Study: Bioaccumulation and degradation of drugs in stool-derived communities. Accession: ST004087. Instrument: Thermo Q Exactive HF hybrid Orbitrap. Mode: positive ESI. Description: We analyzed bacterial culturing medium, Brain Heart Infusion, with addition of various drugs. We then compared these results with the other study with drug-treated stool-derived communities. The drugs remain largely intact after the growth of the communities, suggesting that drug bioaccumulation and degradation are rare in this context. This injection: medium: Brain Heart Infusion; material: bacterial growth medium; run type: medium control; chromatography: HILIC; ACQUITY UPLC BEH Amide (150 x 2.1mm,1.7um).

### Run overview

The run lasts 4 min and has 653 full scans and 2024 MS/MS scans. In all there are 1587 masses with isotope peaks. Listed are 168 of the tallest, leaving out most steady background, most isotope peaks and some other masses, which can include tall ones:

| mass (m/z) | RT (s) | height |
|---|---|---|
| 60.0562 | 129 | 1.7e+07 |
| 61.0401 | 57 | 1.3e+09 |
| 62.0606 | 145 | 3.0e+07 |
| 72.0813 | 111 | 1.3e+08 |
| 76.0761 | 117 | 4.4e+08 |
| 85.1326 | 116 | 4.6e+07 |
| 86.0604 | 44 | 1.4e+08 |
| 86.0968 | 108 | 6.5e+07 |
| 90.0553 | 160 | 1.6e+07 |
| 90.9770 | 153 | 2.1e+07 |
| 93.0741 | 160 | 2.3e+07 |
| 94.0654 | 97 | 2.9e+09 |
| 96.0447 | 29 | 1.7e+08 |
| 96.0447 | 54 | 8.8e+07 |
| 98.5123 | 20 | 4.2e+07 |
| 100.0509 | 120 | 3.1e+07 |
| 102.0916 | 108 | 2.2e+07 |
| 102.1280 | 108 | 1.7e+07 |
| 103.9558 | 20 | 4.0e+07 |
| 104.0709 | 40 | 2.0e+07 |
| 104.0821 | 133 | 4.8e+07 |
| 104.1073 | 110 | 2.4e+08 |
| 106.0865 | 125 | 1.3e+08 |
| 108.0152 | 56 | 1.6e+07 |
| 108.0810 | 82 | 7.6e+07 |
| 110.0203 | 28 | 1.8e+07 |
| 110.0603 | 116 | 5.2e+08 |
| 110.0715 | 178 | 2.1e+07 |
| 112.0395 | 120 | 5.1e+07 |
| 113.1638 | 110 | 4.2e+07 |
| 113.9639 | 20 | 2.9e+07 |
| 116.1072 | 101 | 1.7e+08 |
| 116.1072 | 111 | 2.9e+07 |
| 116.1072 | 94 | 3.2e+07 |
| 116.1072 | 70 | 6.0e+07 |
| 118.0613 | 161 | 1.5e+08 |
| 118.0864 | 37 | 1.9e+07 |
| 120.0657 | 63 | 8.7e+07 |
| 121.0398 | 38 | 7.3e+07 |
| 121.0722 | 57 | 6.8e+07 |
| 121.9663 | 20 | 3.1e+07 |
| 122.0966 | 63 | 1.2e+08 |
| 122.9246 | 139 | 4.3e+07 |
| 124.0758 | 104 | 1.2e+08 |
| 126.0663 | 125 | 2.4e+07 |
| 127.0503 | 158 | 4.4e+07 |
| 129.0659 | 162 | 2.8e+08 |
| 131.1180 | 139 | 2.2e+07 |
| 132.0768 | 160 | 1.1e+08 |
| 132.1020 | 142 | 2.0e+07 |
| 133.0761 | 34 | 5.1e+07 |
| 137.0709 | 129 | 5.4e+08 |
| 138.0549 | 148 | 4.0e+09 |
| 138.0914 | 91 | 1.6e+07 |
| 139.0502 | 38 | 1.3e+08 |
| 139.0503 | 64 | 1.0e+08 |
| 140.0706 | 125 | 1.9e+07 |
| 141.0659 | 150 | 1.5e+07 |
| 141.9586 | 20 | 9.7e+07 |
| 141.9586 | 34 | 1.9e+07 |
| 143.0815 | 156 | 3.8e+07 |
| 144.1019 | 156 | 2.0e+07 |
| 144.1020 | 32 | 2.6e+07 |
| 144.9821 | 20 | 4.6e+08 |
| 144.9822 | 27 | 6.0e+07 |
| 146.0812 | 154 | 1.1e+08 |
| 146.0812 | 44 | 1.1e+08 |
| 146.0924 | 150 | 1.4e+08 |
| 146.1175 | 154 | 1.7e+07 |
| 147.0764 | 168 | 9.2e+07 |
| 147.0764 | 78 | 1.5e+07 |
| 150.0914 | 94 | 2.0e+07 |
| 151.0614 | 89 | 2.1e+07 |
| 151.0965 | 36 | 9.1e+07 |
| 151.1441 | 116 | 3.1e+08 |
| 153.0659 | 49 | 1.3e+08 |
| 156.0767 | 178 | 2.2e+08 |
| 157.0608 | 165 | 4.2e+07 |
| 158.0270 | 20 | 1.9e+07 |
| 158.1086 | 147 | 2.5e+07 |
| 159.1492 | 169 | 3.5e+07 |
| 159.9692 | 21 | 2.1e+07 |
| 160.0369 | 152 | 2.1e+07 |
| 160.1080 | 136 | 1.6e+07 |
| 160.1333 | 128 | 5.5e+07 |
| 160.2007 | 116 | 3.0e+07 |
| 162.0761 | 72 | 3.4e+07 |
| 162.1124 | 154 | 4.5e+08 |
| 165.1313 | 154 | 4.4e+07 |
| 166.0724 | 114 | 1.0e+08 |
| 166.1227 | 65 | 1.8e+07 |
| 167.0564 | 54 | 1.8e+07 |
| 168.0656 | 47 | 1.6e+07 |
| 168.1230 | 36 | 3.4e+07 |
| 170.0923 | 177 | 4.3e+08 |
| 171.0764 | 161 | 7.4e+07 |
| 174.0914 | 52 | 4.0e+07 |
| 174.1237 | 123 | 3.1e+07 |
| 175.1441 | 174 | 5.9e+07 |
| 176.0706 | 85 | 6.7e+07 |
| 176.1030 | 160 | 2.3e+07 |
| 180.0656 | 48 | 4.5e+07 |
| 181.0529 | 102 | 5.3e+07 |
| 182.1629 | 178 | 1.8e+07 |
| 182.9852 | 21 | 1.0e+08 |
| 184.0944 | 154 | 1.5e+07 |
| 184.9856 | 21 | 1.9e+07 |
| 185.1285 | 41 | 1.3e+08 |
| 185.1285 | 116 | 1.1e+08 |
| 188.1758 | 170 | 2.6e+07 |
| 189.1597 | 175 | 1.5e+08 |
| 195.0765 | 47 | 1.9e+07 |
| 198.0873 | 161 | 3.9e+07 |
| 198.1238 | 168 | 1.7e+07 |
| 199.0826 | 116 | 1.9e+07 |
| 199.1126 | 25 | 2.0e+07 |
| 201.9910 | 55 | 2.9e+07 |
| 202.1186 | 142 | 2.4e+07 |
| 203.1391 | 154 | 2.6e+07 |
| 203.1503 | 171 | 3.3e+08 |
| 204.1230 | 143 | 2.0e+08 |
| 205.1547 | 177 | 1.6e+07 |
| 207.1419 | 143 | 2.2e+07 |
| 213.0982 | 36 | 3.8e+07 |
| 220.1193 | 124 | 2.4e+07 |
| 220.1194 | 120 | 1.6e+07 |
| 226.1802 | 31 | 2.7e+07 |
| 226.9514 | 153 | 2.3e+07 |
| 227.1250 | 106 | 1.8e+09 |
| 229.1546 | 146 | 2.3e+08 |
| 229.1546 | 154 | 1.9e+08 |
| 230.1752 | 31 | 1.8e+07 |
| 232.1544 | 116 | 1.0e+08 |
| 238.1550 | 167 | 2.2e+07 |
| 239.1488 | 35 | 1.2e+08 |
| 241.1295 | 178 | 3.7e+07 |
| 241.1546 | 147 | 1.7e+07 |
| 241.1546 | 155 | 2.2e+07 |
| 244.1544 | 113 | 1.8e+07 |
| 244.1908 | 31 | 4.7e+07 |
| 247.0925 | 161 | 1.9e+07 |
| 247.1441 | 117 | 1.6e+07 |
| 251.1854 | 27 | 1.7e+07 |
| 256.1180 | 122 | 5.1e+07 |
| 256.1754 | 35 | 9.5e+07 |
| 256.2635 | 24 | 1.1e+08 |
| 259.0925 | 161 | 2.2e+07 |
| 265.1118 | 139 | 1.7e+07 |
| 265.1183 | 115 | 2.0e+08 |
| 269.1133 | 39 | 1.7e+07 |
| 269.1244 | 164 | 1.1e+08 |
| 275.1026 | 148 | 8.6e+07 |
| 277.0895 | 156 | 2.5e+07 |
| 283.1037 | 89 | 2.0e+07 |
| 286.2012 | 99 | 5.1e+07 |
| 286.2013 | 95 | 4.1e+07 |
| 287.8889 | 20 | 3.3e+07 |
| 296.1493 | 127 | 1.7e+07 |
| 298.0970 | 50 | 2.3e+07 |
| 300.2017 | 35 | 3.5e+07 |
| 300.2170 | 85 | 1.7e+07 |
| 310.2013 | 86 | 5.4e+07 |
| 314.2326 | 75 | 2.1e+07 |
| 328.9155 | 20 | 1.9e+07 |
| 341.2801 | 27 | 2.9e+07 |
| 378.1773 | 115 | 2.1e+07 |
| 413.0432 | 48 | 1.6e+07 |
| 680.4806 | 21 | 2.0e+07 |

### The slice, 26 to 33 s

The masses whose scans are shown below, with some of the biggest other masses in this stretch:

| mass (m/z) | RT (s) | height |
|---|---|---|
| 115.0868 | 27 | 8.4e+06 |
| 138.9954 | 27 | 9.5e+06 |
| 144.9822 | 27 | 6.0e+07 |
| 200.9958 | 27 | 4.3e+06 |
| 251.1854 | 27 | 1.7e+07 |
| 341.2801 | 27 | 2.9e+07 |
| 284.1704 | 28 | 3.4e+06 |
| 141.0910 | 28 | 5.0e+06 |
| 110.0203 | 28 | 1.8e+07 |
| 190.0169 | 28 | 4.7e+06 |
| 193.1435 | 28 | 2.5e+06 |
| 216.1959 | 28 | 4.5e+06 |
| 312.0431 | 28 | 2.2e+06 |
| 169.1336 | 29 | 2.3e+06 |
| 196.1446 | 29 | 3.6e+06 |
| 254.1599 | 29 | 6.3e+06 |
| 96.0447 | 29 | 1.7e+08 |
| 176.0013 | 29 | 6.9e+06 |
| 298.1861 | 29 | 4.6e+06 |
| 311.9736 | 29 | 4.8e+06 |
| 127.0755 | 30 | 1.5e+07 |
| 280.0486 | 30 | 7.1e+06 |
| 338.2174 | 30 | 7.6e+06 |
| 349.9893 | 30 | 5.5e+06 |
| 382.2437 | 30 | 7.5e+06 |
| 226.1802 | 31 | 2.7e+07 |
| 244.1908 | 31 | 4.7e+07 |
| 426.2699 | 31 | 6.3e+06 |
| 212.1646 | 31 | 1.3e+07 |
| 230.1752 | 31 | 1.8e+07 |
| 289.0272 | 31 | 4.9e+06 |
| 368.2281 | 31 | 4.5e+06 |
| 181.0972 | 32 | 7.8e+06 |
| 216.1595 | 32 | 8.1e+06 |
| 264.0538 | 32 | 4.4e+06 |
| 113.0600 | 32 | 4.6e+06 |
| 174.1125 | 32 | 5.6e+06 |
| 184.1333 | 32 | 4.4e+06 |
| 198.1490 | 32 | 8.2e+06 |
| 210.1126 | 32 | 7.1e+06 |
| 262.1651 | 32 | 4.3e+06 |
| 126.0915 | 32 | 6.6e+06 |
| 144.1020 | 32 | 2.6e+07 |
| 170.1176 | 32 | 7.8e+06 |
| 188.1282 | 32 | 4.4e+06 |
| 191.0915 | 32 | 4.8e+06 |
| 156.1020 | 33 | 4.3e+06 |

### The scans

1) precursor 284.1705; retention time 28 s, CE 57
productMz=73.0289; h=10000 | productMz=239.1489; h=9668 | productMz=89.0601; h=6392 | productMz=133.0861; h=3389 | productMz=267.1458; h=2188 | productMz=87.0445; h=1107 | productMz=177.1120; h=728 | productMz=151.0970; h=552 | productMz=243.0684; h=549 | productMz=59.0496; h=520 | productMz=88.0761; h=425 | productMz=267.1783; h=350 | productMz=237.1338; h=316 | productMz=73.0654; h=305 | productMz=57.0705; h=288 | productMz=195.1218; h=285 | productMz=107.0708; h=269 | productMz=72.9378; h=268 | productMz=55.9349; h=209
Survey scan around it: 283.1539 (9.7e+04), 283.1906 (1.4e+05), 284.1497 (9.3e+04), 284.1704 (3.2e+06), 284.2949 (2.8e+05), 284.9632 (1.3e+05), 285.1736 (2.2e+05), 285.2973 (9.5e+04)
Composition C11H26NO7+; not identified further.
Fragment ions: 59.0496 = C3H7O+; 73.0289 = C3H5O2+; 87.0445 = C4H7O2+; 89.0601 = C4H9O2+; 133.0861 = C6H13O3+; 151.0970 = C6H15O4+; 177.1120 = C8H17O4+; 239.1489 = C10H23O6+ loss of CH3NO

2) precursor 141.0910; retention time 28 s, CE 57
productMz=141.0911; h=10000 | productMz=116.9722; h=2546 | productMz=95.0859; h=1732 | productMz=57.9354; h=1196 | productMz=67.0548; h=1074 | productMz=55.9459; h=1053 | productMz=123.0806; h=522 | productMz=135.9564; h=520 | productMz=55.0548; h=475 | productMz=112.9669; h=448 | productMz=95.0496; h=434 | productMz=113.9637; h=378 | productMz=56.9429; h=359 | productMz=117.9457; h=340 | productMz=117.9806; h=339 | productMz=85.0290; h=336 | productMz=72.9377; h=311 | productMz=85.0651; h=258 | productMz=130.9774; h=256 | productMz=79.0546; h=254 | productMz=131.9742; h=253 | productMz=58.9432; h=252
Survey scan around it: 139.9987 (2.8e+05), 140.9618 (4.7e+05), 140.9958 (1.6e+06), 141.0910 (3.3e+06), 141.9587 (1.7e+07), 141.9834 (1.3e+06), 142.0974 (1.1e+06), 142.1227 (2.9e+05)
Composition C8H13O2+; not identified further.

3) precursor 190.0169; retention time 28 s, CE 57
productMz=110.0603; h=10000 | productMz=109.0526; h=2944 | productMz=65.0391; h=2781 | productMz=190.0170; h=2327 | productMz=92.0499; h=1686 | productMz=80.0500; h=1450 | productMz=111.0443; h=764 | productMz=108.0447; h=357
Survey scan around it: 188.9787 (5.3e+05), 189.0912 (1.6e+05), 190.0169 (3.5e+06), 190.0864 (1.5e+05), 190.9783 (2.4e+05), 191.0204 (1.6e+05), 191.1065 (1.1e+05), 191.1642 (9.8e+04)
Ion C6H8NO4S+, likely [M+H]+ of C6H7NO4S; structure open. Likely class: Organic sulfuric acids and derivatives.
Fragment ions: 65.0391 = C5H5+; 80.0500 = C5H6N+; 92.0499 = C6H6N+ loss of H2O4S; 109.0526 = C6H7NO+•; 110.0603 = C6H8NO+ loss of SO3; 111.0443 = C6H7O2+ loss of HNO2S; 190.0170 = C6H8NO4S+ (precursor)
Chance of each structure for C6H7NO4S [M+H]+: 2-Aminophenyl sulfate, Nc1ccccc1OS(=O)(=O)O (0.09); 4-aminophenyl hydrogen sulfate, Nc1ccc(OS(=O)(=O)O)cc1 (0.06); other (0.85)

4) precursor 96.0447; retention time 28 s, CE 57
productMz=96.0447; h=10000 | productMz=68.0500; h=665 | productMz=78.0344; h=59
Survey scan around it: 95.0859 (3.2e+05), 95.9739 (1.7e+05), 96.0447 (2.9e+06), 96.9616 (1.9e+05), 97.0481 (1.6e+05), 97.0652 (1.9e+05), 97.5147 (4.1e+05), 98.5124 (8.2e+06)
Ion C5H6NO+, likely [M+H]+ of C5H5NO; structure open.
Fragment ions: 68.0500 = C4H6N+ loss of CO; 78.0344 = C5H4N+ loss of H2O; 96.0447 = C5H6NO+ (precursor)
Chance of each structure for C5H5NO [M+H]+: 3-hydroxypyridine, Oc1cccnc1 (0.26); 4-Pyridinol, O=c1cc[nH]cc1 (0.10); other (0.64)

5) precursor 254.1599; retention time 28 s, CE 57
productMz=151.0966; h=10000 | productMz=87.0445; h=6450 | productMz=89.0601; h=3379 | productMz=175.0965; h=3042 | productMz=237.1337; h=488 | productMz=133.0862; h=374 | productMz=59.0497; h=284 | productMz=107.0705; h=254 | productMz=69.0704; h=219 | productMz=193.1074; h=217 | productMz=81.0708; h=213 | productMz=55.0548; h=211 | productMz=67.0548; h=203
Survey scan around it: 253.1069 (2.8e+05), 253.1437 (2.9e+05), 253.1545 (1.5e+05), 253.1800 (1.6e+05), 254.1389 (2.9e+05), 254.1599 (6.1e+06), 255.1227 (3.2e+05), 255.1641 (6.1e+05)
Composition C10H24NO6+; not identified further.
Fragment ions: 87.0445 = C4H7O2+; 89.0601 = C4H9O2+; 151.0966 = C6H15O4+; 175.0965 = C8H15O4+; 237.1337 = C10H21O6+ loss of NH3

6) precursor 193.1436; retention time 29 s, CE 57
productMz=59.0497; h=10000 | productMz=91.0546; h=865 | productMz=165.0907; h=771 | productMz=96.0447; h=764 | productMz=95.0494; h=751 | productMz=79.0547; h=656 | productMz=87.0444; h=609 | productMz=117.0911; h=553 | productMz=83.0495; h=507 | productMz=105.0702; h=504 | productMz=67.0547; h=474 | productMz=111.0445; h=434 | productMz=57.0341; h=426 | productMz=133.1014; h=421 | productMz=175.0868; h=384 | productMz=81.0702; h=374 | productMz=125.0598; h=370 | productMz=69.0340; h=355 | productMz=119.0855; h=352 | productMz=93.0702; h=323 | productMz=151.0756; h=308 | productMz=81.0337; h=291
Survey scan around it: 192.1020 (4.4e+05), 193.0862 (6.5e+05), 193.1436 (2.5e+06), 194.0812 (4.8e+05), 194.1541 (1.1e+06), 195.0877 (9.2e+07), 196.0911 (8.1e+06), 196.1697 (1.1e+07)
Ion C9H21O4+, likely [M+H]+ of C9H20O4; structure open.
Fragment ions: 57.0341 = C3H5O+; 59.0497 = C3H7O+; 67.0547 = C5H7+; 79.0547 = C6H7+; 83.0495 = C5H7O+; 87.0444 = C4H7O2+; 91.0546 = C7H7+; 95.0494 = C6H7O+; 105.0702 = C8H9+; 117.0911 = C6H13O2+ loss of C3H8O2
Chance of each structure for C9H20O4 [M+H]+: 2-[2-(2-hydroxypropoxy)propoxy]propan-1-ol, CC(O)COC(C)COC(C)CO (0.36); 2-[2-(1-hydroxypropan-2-yloxy)propoxy]propan-1-ol, CC(CO)OCC(C)OC(C)CO (0.04); other (0.60)

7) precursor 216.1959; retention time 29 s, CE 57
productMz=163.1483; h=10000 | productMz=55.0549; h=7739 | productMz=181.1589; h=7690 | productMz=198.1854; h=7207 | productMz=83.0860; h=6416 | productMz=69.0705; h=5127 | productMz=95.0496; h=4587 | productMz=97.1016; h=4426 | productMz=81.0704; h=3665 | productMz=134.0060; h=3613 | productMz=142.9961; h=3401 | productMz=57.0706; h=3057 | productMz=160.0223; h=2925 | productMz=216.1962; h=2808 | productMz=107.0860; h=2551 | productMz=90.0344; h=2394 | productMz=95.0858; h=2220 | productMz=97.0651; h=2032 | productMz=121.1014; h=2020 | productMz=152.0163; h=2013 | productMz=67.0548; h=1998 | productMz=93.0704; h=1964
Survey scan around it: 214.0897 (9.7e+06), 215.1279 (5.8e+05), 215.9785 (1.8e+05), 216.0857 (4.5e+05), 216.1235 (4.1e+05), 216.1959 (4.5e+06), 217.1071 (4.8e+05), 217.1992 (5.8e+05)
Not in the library, but it fragments like 12-Hydroxy lauric acid (O=C(O)CCCCCCCCCCCO) offset by -0.9840 = +HN -O. 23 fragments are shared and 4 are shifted. So [M+H]+ of C12H25NO2. Treat the relationship as a lead only.
Fragment ions: 55.0549 = C4H7+; 57.0706 = C4H9+; 67.0548 = C5H7+; 69.0705 = C5H9+; 81.0704 = C6H9+; 83.0860 = C6H11+; 93.0704 = C7H9+; 95.0858 = C7H11+; 97.0651 = C6H9O+; 97.1016 = C7H13+; 107.0860 = C8H11+; 121.1014 = C9H13+; 163.1483 = C12H19+ loss of 2 H2O + NH3; 181.1589 = C12H21O+ loss of H2O + NH3; 198.1854 = C12H24NO+ loss of H2O; 216.1962 = C12H26NO2+ (precursor)

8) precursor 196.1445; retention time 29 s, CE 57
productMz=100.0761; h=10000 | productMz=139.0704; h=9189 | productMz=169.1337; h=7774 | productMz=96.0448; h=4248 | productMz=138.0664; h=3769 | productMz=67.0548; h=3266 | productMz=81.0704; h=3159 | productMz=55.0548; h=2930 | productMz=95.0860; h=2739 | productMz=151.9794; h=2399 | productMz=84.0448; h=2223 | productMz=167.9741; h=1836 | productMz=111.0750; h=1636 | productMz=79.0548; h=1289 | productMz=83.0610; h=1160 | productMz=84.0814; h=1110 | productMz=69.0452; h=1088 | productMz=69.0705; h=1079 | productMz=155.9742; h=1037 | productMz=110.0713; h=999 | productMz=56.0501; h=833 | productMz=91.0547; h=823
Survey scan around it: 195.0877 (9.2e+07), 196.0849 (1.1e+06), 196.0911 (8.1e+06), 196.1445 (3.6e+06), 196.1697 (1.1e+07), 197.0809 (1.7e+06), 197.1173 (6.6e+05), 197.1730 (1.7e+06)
Best ion formula, uncertain: C10H18N3O+. The call may need more than this one scan. The spectrum may be mixed.
Fragment ions: 55.0548 = C4H7+; 56.0501 = C3H6N+; 67.0548 = C5H7+; 69.0452 = C3H5N2+; 69.0705 = C5H9+; 79.0548 = C6H7+; 81.0704 = C6H9+; 83.0610 = C4H7N2+; 84.0448 = C4H6NO+; 84.0814 = C5H10N+; 91.0547 = C7H7+; 95.0860 = C7H11+; 96.0448 = C5H6NO+; 100.0761 = C5H10NO+ loss of C5H8N2; 110.0713 = C5H8N3+ loss of C5H10O; 138.0664 = C6H8N3O+ loss of C4H10; 169.1337 = C9H17N2O+ loss of HCN
Chance of each structure for C10H17N3O [M+H]+: CC(=O)NCCCN1CCCC1C#N (in silico) (0.16); other (0.84)

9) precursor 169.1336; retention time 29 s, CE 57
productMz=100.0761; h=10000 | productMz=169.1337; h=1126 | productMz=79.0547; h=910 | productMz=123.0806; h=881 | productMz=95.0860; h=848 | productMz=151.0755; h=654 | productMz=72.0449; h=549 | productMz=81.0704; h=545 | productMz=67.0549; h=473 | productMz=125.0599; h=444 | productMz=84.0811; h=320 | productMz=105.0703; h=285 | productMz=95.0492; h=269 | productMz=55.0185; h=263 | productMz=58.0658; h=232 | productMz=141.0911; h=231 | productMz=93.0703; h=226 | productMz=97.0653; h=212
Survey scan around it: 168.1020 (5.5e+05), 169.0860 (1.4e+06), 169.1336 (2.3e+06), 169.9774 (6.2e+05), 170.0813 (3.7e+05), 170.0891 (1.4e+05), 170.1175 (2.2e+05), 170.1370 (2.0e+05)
Composition C9H17N2O+; not identified further.
Fragment ions: 67.0549 = C5H7+; 72.0449 = C3H6NO+ loss of C6H11N; 79.0547 = C6H7+ loss of C3H10N2O; 81.0704 = C6H9+ loss of C3H8N2O; 95.0860 = C7H11+ loss of C2H6N2O; 100.0761 = C5H10NO+ loss of C4H7N; 123.0806 = C8H11O+ loss of CH6N2; 169.1337 = C9H17N2O+ (precursor)

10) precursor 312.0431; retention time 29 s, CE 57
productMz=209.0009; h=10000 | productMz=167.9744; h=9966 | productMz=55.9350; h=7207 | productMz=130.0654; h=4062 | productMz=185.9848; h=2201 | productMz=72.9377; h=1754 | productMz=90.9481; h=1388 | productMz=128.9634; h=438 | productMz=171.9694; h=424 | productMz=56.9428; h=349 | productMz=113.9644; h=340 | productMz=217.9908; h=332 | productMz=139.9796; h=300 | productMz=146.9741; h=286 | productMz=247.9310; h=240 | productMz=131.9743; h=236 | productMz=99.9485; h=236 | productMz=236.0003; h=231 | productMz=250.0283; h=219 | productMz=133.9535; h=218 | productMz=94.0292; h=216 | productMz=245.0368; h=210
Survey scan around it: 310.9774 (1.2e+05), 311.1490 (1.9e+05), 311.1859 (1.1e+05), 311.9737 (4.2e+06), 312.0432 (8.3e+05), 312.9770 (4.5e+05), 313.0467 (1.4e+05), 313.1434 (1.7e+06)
Reads as inorganic or metal-containing ion. The spectrum may be mixed.

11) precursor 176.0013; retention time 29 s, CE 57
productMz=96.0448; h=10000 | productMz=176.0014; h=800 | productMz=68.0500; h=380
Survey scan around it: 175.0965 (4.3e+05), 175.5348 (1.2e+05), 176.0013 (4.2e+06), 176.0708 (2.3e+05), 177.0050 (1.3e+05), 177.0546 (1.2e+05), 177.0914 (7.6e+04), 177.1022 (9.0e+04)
Ion C5H6NO4S+, likely [M+H]+ of C5H5NO4S; structure open.
Fragment ions: 96.0448 = C5H6NO+ loss of SO3; 176.0014 = C5H6NO4S+ (precursor)
Chance of each structure for C5H5NO4S [M+H]+: 3-Hydroxypyridine sulfate, O=S(=O)(O)Oc1cccnc1 (0.14); other (0.86)

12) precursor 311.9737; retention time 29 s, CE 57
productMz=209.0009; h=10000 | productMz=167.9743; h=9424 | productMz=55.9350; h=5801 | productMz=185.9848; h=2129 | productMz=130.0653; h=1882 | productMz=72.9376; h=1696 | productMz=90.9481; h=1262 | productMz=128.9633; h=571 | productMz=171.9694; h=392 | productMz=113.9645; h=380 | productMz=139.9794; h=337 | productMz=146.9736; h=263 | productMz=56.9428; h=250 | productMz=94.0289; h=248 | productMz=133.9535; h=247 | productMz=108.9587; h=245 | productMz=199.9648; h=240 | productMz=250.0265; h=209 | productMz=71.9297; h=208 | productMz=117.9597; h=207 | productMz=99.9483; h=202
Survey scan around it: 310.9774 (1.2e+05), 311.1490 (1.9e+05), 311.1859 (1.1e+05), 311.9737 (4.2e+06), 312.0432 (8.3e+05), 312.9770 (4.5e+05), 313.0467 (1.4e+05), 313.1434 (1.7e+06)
Reads as inorganic or metal-containing ion.

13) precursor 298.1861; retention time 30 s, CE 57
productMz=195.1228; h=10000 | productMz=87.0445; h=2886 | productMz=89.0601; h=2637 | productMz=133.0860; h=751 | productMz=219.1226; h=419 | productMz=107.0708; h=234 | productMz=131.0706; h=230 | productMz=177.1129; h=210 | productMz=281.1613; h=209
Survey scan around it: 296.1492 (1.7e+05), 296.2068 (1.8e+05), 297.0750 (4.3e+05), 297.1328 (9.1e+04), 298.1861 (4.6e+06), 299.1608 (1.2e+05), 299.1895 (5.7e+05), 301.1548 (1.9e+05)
Ion C12H28NO7+, likely [M+NH4]+ of C12H24O7; structure open.
Fragment ions: 87.0445 = C4H7O2+; 89.0601 = C4H9O2+; 133.0860 = C6H13O3+; 195.1228 = C8H19O5+; 219.1226 = C10H19O5+
Chance of each structure for C12H24O7 [M+NH4]+: O=CCOCCOCCOCCOCCOCCO (0.40); COC(=O)CCOCCOCCOCCOCCO (0.04); CC(C)(OCCOCCOCCOCCO)C(=O)O (in silico) (0.03); other (0.53)

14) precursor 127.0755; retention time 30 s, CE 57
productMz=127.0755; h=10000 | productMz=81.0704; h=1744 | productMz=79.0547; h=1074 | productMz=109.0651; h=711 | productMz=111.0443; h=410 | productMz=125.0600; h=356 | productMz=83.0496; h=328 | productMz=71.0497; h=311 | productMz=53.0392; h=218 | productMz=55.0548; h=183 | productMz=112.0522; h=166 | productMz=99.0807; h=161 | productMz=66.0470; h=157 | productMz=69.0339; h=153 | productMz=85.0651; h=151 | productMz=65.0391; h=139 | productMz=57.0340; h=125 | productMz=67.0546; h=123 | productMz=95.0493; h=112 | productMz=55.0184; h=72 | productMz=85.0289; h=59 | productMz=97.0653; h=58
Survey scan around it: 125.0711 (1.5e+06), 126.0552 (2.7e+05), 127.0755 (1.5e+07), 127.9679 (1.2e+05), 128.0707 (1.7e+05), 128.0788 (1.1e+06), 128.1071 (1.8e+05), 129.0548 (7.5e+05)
Composition C7H11O2+; not identified further.
Fragment ions: 53.0392 = C4H5+ loss of C3H6O2; 55.0184 = C3H3O+ loss of C4H8O; 55.0548 = C4H7+ loss of C3H4O2; 57.0340 = C3H5O+ loss of C4H6O; 65.0391 = C5H5+ loss of C2H6O2; 67.0546 = C5H7+ loss of C2H4O2; 69.0339 = C4H5O+ loss of C3H6O; 71.0497 = C4H7O+ loss of C3H4O; 79.0547 = C6H7+ loss of CH4O2; 81.0704 = C6H9+ loss of CH2O2; 83.0496 = C5H7O+ loss of C2H4O; 85.0651 = C5H9O+ loss of C2H2O; 95.0493 = C6H7O+ loss of CH4O; 99.0807 = C6H11O+ loss of CO; 109.0651 = C7H9O+ loss of H2O; 111.0443 = C6H7O2+ loss of CH4; 127.0755 = C7H11O2+ (precursor)

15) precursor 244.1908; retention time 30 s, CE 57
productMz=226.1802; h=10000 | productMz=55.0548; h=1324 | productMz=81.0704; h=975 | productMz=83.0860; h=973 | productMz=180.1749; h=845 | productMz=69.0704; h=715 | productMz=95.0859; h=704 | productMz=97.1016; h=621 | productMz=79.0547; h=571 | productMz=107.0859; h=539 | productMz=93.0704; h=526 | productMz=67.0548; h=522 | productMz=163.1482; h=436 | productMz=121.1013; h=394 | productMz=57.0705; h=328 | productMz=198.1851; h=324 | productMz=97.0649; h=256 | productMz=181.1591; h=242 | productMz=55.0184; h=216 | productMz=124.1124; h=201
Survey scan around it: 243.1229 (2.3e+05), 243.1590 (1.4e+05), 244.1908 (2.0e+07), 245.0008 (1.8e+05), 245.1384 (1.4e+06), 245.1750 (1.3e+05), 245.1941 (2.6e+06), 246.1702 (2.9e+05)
Ion C13H26NO3+, likely [M+H]+ of C13H25NO3; structure open. Likely class: Fatty Acyls.
Fragment ions: 55.0548 = C4H7+; 67.0548 = C5H7+; 69.0704 = C5H9+; 79.0547 = C6H7+; 81.0704 = C6H9+; 83.0860 = C6H11+; 93.0704 = C7H9+; 95.0859 = C7H11+; 97.1016 = C7H13+; 107.0859 = C8H11+; 163.1482 = C12H19+; 180.1749 = C12H22N+ loss of CH2O2 + H2O; 226.1802 = C13H24NO2+ loss of H2O
Chance of each structure for C13H25NO3 [M+H]+: 13-amino-13-oxotridecanoic acid, NC(=O)CCCCCCCCCCCC(=O)O (in silico) (0.21); other (0.79)

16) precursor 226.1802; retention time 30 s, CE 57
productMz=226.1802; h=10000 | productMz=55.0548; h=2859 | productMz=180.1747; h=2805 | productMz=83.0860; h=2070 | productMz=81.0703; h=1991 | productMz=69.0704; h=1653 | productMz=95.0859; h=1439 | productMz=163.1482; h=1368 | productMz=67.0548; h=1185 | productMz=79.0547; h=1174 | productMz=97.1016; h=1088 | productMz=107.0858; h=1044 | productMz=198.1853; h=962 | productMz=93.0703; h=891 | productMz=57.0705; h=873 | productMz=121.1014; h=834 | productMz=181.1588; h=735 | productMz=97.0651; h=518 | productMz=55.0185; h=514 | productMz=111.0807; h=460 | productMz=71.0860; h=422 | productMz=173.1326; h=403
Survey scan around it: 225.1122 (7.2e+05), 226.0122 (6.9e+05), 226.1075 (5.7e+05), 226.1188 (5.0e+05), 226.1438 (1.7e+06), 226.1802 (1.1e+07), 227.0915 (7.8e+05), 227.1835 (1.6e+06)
Elutes with scan 15, and together they fit one molecule, C13H25NO3, as [M+H]+ there and [M+H-H2O]+ here. The ion is then C13H24NO2+.
Fragment ions: 55.0185 = C3H3O+; 55.0548 = C4H7+; 57.0705 = C4H9+; 67.0548 = C5H7+; 69.0704 = C5H9+; 71.0860 = C5H11+; 79.0547 = C6H7+; 81.0703 = C6H9+; 83.0860 = C6H11+; 93.0703 = C7H9+; 95.0859 = C7H11+; 97.0651 = C6H9O+; 97.1016 = C7H13+; 107.0858 = C8H11+; 111.0807 = C7H11O+; 121.1014 = C9H13+; 163.1482 = C12H19+ loss of CH5NO2; 180.1747 = C12H22N+ loss of CH2O2; 181.1588 = C12H21O+ loss of CH3NO; 226.1802 = C13H24NO2+ (precursor)

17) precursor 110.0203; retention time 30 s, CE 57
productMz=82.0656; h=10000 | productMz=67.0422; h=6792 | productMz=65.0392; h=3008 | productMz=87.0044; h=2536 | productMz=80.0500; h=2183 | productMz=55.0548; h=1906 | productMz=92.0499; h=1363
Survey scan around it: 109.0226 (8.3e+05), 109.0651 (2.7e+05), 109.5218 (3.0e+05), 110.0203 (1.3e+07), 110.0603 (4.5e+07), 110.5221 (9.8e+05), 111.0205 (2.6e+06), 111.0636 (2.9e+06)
Reads as inorganic or metal-containing ion. This scan alone may not settle the call. The spectrum may be mixed.

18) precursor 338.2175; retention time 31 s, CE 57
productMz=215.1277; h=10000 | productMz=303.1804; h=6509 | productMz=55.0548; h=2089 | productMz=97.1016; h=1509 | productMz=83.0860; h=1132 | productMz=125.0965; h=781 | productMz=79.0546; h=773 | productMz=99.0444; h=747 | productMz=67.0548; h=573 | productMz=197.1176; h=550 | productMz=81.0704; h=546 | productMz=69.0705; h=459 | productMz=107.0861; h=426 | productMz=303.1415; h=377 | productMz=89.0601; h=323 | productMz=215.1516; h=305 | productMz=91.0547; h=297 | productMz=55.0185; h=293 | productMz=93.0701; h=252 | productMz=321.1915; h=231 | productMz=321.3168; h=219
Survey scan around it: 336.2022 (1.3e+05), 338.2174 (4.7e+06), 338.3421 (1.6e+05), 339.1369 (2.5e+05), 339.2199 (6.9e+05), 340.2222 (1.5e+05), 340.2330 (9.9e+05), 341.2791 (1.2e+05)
Ion C15H32NO7+, likely [M+NH4]+ of C15H28O7; structure open.
Fragment ions: 55.0548 = C4H7+; 67.0548 = C5H7+; 69.0705 = C5H9+; 79.0546 = C6H7+; 81.0704 = C6H9+; 83.0860 = C6H11+; 97.1016 = C7H13+; 99.0444 = C5H7O2+; 107.0861 = C8H11+; 125.0965 = C8H13O+; 303.1804 = C15H27O6+ loss of H2O + NH3
Chance of each structure for C15H28O7 [M+NH4]+: O=C(O)CCCCCCCC(=O)OCCOCCOCCO (in silico) (0.19); other (0.81)

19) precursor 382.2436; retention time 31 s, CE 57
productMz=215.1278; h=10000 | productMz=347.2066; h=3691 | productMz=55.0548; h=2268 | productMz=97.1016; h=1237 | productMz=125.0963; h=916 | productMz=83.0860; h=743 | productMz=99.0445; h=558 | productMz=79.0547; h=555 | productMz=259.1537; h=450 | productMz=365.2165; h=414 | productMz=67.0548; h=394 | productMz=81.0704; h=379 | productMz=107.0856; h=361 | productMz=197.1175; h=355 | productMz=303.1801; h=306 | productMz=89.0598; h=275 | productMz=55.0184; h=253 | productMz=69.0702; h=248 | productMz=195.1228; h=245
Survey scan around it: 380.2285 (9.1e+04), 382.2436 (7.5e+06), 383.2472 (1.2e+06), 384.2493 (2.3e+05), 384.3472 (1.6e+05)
Best ion formula, uncertain: C17H36NO8+. This ion alone may not settle the call. Some main peaks are unassigned, so the spectrum may be mixed.

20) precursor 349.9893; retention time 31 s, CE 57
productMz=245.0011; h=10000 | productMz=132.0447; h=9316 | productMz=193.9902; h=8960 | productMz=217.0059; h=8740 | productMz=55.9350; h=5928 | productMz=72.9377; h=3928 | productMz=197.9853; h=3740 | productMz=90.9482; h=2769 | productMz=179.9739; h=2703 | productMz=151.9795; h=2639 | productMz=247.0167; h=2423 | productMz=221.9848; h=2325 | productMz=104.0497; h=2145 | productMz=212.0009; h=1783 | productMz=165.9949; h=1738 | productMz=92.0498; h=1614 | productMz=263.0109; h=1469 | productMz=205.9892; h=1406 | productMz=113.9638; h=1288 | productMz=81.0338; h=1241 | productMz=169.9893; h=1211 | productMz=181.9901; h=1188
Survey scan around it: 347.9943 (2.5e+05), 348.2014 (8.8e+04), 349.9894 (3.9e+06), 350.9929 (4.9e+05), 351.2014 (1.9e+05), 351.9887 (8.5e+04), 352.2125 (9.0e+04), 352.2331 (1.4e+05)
Low-mass fragments fit 104.0497 C7H6N+, 92.0498 C6H6N+, 81.0338 C5H5O+. No confident formula. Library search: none.

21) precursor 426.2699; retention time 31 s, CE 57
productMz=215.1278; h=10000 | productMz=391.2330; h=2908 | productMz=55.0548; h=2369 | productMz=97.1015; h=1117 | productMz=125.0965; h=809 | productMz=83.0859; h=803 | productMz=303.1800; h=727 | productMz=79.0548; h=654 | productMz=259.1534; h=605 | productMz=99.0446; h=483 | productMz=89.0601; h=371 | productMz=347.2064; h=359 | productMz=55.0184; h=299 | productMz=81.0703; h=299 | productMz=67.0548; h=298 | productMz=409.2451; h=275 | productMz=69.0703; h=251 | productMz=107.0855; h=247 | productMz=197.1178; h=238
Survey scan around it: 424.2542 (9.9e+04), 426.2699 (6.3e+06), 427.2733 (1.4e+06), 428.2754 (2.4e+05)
Ion C19H40NO9+, likely [M+NH4]+ of C19H36O9; structure open.
Fragment ions: 55.0548 = C4H7+; 79.0548 = C6H7+; 83.0859 = C6H11+; 97.1015 = C7H13+; 99.0446 = C5H7O2+; 125.0965 = C8H13O+; 215.1278 = C11H19O4+; 391.2330 = C19H35O8+ loss of H2O + NH3
Chance of each structure for C19H36O9 [M+NH4]+: O=C(O)CCCCCCCC(=O)OCCOCCOCCOCCOCCO (in silico) (0.16); other (0.84)

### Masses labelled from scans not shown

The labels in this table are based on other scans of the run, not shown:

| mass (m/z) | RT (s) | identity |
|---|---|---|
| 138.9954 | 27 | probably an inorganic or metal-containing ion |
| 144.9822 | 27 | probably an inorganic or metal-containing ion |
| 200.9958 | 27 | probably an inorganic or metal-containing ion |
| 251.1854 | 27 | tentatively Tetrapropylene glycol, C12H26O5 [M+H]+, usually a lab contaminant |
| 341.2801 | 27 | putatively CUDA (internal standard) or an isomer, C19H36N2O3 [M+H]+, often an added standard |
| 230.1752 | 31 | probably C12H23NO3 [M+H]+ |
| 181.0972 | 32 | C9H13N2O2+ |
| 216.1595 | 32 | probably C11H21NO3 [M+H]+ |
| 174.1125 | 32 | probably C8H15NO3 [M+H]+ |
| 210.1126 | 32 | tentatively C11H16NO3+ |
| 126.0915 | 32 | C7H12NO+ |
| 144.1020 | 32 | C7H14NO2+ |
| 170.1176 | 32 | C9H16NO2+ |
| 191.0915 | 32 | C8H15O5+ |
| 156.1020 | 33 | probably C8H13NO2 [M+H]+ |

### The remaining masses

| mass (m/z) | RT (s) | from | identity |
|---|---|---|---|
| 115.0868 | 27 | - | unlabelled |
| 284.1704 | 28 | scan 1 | C11H26NO7+ |
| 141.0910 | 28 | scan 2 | probably C8H13O2+ |
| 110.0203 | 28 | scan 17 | probably an inorganic or metal-containing ion |
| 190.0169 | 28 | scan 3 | probably C6H7NO4S [M+H]+ |
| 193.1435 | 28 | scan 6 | probably C9H20O4 [M+H]+ |
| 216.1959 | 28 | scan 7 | probably C12H25NO2 [M+H]+ |
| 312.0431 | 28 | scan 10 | probably an inorganic or metal-containing ion |
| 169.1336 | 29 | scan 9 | C9H17N2O+ |
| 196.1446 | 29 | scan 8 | tentatively C10H18N3O+ (the spectrum may be mixed) |
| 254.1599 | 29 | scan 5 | C10H24NO6+ |
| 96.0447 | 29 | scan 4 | probably C5H5NO [M+H]+ |
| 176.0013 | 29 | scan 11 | probably C5H5NO4S [M+H]+ |
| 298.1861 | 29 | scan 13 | probably C12H24O7 [M+NH4]+ |
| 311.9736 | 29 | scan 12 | probably an inorganic or metal-containing ion |
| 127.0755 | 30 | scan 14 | C7H11O2+, in a PEG-type series, so probably a contaminant |
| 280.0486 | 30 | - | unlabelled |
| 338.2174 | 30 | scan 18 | probably C15H28O7 [M+NH4]+, in a PEG-type series, so probably a contaminant |
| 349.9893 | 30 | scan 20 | unlabelled |
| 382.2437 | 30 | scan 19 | tentatively C17H36NO8+ (the spectrum may be mixed), in a PEG-type series, so probably a contaminant |
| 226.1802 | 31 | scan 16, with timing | probably [M+H-H2O]+ of the molecule that gives 244.1908 (C13H25NO3) |
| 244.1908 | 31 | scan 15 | probably C13H25NO3 [M+H]+ |
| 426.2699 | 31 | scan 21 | probably C19H36O9 [M+NH4]+, in a PEG-type series, so probably a contaminant |
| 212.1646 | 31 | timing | probably [M+H-H2O]+ of the molecule that gives 230.1752 (C12H23NO3) |
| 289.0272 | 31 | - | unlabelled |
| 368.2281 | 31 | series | probably a PEG-type polymer or detergent, in a series 44.026 Da apart in neutral mass |
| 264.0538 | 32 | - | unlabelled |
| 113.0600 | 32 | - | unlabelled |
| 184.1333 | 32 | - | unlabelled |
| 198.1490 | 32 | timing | probably [M+H-H2O]+ of the molecule that gives 216.1595 (C11H21NO3) |
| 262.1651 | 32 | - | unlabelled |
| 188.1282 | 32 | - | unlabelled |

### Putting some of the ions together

- At 31 s, 2 masses probably come from one molecule, C13H25NO3: 244.1908 [M+H]+ and 226.1802 [M+H-H2O]+.
- At 31 s, 2 masses probably come from one molecule, C12H23NO3: 230.1752 [M+H]+ and 212.1646 [M+H-H2O]+.
- At 32 s, 2 masses probably come from one molecule, C11H21NO3: 216.1595 [M+H]+ and 198.1490 [M+H-H2O]+.